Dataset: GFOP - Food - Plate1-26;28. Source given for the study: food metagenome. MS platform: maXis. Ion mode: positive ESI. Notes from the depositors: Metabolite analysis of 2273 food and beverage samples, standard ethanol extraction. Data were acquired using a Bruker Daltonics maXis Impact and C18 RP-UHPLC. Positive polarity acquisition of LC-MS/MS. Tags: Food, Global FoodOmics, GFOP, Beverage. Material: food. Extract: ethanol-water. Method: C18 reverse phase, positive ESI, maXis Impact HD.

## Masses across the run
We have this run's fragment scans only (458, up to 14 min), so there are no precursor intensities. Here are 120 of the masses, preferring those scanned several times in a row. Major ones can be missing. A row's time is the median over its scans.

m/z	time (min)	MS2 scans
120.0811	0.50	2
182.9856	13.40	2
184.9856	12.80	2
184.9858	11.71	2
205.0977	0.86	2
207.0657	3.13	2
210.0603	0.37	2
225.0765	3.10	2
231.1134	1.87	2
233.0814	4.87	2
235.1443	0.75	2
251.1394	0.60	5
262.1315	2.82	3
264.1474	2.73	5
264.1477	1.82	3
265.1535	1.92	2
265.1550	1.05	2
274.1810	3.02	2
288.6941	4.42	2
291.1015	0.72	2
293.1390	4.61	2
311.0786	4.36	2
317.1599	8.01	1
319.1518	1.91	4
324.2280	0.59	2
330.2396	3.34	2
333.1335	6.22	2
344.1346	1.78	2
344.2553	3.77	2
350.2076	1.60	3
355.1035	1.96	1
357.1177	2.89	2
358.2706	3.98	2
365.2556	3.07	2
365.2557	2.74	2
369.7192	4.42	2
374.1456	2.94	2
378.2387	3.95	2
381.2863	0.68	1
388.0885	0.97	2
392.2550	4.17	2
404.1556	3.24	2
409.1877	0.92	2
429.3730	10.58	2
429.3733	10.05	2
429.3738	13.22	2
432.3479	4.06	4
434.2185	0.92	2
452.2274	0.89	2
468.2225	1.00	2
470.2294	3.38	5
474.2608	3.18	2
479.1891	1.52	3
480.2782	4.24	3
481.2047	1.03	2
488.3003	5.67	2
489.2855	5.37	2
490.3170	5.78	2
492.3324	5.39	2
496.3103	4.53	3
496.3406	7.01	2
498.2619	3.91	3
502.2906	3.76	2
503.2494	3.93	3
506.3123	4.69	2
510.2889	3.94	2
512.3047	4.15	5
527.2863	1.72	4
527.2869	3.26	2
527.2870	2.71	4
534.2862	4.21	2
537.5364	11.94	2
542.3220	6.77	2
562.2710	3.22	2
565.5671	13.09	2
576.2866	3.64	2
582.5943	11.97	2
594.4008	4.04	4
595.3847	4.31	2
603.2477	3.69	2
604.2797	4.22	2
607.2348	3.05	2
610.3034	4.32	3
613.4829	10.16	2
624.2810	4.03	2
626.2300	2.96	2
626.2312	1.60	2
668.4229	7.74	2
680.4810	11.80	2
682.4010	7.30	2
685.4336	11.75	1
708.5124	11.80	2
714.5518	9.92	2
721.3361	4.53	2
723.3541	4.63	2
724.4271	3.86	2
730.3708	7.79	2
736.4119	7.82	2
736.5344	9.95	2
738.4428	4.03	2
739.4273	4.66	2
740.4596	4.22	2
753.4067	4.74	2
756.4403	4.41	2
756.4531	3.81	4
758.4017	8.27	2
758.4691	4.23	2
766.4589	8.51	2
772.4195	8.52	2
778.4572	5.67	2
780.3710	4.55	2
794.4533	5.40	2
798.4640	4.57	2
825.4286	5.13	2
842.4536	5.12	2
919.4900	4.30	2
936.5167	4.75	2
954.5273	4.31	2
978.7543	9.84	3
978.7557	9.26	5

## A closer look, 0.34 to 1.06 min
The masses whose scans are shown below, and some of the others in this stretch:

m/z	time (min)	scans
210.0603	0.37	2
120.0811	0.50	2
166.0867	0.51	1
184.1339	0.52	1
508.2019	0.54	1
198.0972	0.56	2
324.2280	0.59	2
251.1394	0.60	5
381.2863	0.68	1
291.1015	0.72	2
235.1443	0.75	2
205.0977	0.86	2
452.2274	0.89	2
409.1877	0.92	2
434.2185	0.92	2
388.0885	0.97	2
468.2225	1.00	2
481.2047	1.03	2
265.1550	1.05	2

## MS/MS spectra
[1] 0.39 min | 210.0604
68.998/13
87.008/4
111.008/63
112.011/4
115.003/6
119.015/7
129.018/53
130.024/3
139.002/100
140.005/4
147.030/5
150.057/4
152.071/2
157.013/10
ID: No formula scored well. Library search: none.

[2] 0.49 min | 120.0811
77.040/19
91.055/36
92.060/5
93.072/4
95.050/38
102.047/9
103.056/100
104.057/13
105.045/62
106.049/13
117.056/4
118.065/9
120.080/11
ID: Composition C8H10N+; not identified further. This scan alone may not settle the call. Confidence 0.98.
Assigned peaks: 77.040 = C6H5+ (loss of C2H5N); 91.055 = C7H7+ (loss of CH3N); 103.056 = C8H7+ (loss of NH3); 120.080 = C8H10N+ precursor

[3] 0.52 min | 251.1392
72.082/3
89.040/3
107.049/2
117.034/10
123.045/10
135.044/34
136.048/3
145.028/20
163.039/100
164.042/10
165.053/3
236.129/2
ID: [M+H]+ of C13H18N2O3, probably Caffeoyl putrescin, NCCCCNC(=O)C=Cc1ccc(O)c(O)c1. Confidence 0.88.
Possible structures for C13H18N2O3 [M+H]+ (probability): Caffeoyl putrescin, NCCCCNC(=O)C=Cc1ccc(O)c(O)c1, p=0.88; none of these, p=0.12
Assigned peaks: 117.034 = C8H5O+; 123.045 = C7H7O2+; 135.044 = C8H7O2+ (piece *C=Cc1ccc(O)c(O)c1); 163.039 = C9H7O3+ caffeoyl acylium

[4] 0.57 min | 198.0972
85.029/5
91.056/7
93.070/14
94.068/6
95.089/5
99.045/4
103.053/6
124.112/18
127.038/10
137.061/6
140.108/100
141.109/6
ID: By mass alone: 140.108 C8H14NO+. No formula scored well. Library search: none.

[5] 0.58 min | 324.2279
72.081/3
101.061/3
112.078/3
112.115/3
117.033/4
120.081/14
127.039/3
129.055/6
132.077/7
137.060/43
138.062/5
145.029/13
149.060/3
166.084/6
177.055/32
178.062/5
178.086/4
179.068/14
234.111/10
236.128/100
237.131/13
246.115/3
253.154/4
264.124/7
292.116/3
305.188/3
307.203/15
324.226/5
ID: Losses from the precursor: NH3 to 307.203. By mass alone: 120.081 C8H10N+. No formula scored well. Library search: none.

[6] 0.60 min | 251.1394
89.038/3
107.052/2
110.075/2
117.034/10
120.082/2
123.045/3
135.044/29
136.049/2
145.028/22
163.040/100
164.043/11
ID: [M+H]+ of C13H18N2O3, probably Caffeoyl putrescin, NCCCCNC(=O)C=Cc1ccc(O)c(O)c1. Confidence 0.88.
Possible structures for C13H18N2O3 [M+H]+ (probability): Caffeoyl putrescin, NCCCCNC(=O)C=Cc1ccc(O)c(O)c1, p=0.88; none of these, p=0.12
Assigned peaks: 117.034 = C8H5O+; 135.044 = C8H7O2+ (piece *C=Cc1ccc(O)c(O)c1); 163.040 = C9H7O3+ caffeoyl acylium

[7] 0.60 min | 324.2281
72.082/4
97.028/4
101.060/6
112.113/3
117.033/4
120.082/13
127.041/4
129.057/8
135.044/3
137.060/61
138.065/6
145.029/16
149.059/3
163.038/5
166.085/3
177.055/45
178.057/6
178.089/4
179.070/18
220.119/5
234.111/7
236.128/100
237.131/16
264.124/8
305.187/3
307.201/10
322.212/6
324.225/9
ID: Ion C17H30N3O3+, likely [M+H]+ of C17H29N3O3; structure open. Confidence 0.89.
Possible structures for C17H29N3O3 [M+H]+ (probability): COc1cc(CCC(=O)NCCCNCCCCN)ccc1O (in silico), p=0.07; COc1ccc(CCC(=O)NCCCNCCCCN)cc1O (in silico), p=0.04; COc1cc(CCC(=O)NCCCCNCCCN)ccc1O (in silico), p=0.03; none of these, p=0.86
Assigned peaks: 72.082 = C4H10N+; 97.028 = C5H5O2+; 101.060 = C5H9O2+; 120.082 = C8H10N+; 137.060 = C8H9O2+; 145.029 = C9H5O2+; 177.055 = C10H9O3+; 179.070 = C8H9N3O2+•; 236.128 = C13H18NO3+ (loss of C4H12N2)

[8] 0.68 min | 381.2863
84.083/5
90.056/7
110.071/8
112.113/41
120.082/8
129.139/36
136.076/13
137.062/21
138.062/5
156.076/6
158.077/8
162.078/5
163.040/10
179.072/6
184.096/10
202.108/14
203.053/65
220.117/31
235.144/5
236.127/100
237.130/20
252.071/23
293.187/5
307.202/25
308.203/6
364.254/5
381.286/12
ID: By mass alone: 129.139 C7H17N2+, 112.113 C7H14N+, 110.071 C5H8N3+, 90.056 C3H8NO2+. No formula scored well. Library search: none.

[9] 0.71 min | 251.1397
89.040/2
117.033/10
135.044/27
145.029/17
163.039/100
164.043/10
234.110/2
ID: [M+H]+ of C13H18N2O3; best candidate, uncertain: Caffeoyl putrescin, NCCCCNC(=O)C=Cc1ccc(O)c(O)c1. This scan alone may not settle the call. Confidence 0.55.
Possible structures for C13H18N2O3 [M+H]+ (probability): Caffeoyl putrescin, NCCCCNC(=O)C=Cc1ccc(O)c(O)c1, p=0.55; 4,4-diamino-1-(3,4-dihydroxyphenyl)hept-1-en-3-one, CCCC(N)(N)C(=O)C=Cc1ccc(O)c(O)c1, p=0.03; 6,6-diamino-1-(3,4-dihydroxyphenyl)-4-methylhex-1-en-3-one, CC(CC(N)N)C(=O)C=Cc1ccc(O)c(O)c1, p=0.03; none of these, p=0.39
Assigned peaks: 117.033 = C8H5O+; 135.044 = C8H7O2+; 163.039 = C9H7O3+ (loss of C4H12N2)

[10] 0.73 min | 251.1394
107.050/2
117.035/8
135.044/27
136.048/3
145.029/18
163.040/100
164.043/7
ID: [M+H]+ of C13H18N2O3, probably Caffeoyl putrescin, NCCCCNC(=O)C=Cc1ccc(O)c(O)c1. Confidence 0.88. Likely class: Cinnamic acids and derivatives.
Possible structures for C13H18N2O3 [M+H]+ (probability): Caffeoyl putrescin, NCCCCNC(=O)C=Cc1ccc(O)c(O)c1, p=0.88; none of these, p=0.12
Assigned peaks: 117.035 = C8H5O+; 135.044 = C8H7O2+ (piece *C=Cc1ccc(O)c(O)c1); 163.040 = C9H7O3+ caffeoyl acylium

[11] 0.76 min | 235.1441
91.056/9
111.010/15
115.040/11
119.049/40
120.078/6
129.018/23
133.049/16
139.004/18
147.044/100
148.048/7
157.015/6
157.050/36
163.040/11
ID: Tentative composition C13H19N2O2+. This spectrum alone may not be enough to confirm it.

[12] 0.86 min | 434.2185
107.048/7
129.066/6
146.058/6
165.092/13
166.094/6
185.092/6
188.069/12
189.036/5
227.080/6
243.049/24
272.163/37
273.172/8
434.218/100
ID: Tentative composition C23H32NO7+. This scan alone may not settle the call. Confidence 0.79.
Assigned peaks: 165.092 = C10H13O2+; 227.080 = C10H13NO5+•; 273.172 = C14H25O5+; 434.218 = C23H32NO7+ precursor

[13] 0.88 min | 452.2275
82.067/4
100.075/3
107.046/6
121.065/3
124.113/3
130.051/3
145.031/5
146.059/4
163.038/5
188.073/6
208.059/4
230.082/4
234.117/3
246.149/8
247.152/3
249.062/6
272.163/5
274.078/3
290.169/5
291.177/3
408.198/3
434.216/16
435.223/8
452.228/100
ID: Tentative composition C23H34NO8+. This scan alone may not settle the call.

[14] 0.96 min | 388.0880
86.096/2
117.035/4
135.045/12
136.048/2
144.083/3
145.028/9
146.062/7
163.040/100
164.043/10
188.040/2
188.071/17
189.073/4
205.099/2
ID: Ion C15H18NO11+, likely [M+H]+ of C15H17NO11; structure open. Confidence 0.73.
Possible structures (probability): O=C(C=Cc1ccc(O)c(O)c1)OC(C(=O)O)C(O)C(O)C(O)C(=O)NO as [M+H]+ (in silico), p=0.07; 2-O-Caffeoylhydroxycitric acid, O=C(O)CC(O)(C(=O)O)C(OC(=O)C=Cc1ccc(O)c(O)c1)C(=O)O as [M+NH4]+, p=0.05; none of these, p=0.88
Assigned peaks: 135.045 = C8H7O2+; 146.062 = C9H8NO+; 163.040 = C9H7O3+; 188.071 = C11H10NO2+

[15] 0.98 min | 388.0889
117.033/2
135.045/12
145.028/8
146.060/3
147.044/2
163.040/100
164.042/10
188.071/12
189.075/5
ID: Ion C15H18NO11+, likely [M+H]+ of C15H17NO11; structure open. Confidence 0.74.
Possible structures (probability): O=C(C=Cc1ccc(O)c(O)c1)OC(C(=O)O)C(O)C(O)C(O)C(=O)NO as [M+H]+ (in silico), p=0.07; 2-O-Caffeoylhydroxycitric acid, O=C(O)CC(O)(C(=O)O)C(OC(=O)C=Cc1ccc(O)c(O)c1)C(=O)O as [M+NH4]+, p=0.05; none of these, p=0.88
Assigned peaks: 135.045 = C8H7O2+; 163.040 = C9H7O3+; 188.071 = C11H10NO2+

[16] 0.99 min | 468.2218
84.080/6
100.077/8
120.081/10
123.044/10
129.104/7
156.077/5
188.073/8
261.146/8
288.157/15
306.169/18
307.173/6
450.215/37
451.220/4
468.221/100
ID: Losses from the precursor: C6H10O5 to 306.169, C6H12O6 to 288.157. By mass alone: 156.077 C6H10N3O2+, 120.081 C8H10N+, 100.077 C5H10NO+, 84.080 C5H10N+. Often a marker: 120.081 (phenylalanine immonium), 84.080 (lysine or pipecolate immonium); isomers are possible. No formula scored well. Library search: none.

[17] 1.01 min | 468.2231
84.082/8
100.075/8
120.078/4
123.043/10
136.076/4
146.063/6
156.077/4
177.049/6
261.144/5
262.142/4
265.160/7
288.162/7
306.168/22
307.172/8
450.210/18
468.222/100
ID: Tentative composition C23H34NO9+. This scan alone may not settle the call.

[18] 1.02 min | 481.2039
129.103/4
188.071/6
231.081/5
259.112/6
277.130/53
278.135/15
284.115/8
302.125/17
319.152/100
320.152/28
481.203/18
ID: Losses from the precursor: C6H10O5 to 319.152. Candidate ion formulas, none certain: C19H33N2O12+, score 0.79. Top candidate: [M+H]+ of C19H32N2O12. Assuming C19H33N2O12+: assigned ions: 320.152 C17H22NO5+, 319.152 C13H23N2O7+, 302.125 C13H20NO7+, 284.115 C13H18NO6+, 277.130 C12H21O7+, 231.081 C17H11O+, 188.071 C11H10NO2+, 129.103 C6H13N2O+. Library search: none.

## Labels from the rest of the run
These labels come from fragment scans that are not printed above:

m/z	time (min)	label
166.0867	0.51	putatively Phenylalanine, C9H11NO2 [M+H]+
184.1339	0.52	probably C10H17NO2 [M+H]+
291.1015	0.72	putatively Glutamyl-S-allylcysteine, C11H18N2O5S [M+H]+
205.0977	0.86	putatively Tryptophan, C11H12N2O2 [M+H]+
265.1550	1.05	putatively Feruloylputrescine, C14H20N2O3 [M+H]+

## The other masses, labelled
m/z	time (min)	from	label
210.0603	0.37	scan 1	no label
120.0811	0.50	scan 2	probably C8H10N+
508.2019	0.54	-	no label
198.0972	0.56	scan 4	no label
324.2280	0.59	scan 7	probably C17H29N3O3 [M+H]+
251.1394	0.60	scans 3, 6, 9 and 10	likely Caffeoyl putrescin, C13H18N2O3 [M+H]+
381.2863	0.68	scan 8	no label
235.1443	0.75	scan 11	tentatively C13H19N2O2+
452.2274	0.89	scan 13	tentatively C23H34NO8+
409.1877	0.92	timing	probably [2M+H]+ of the molecule that gives 205.0977 (putatively Tryptophan)
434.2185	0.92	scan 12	tentatively C23H32NO7+
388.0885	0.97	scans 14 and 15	probably C15H17NO11 [M+H]+
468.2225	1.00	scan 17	tentatively C23H34NO9+
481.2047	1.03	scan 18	no label

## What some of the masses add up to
- At 0.86 min, 2 masses probably come from one molecule, putatively Tryptophan (C11H12N2O2): 205.0977 [M+H]+ and 409.1877 [2M+H]+.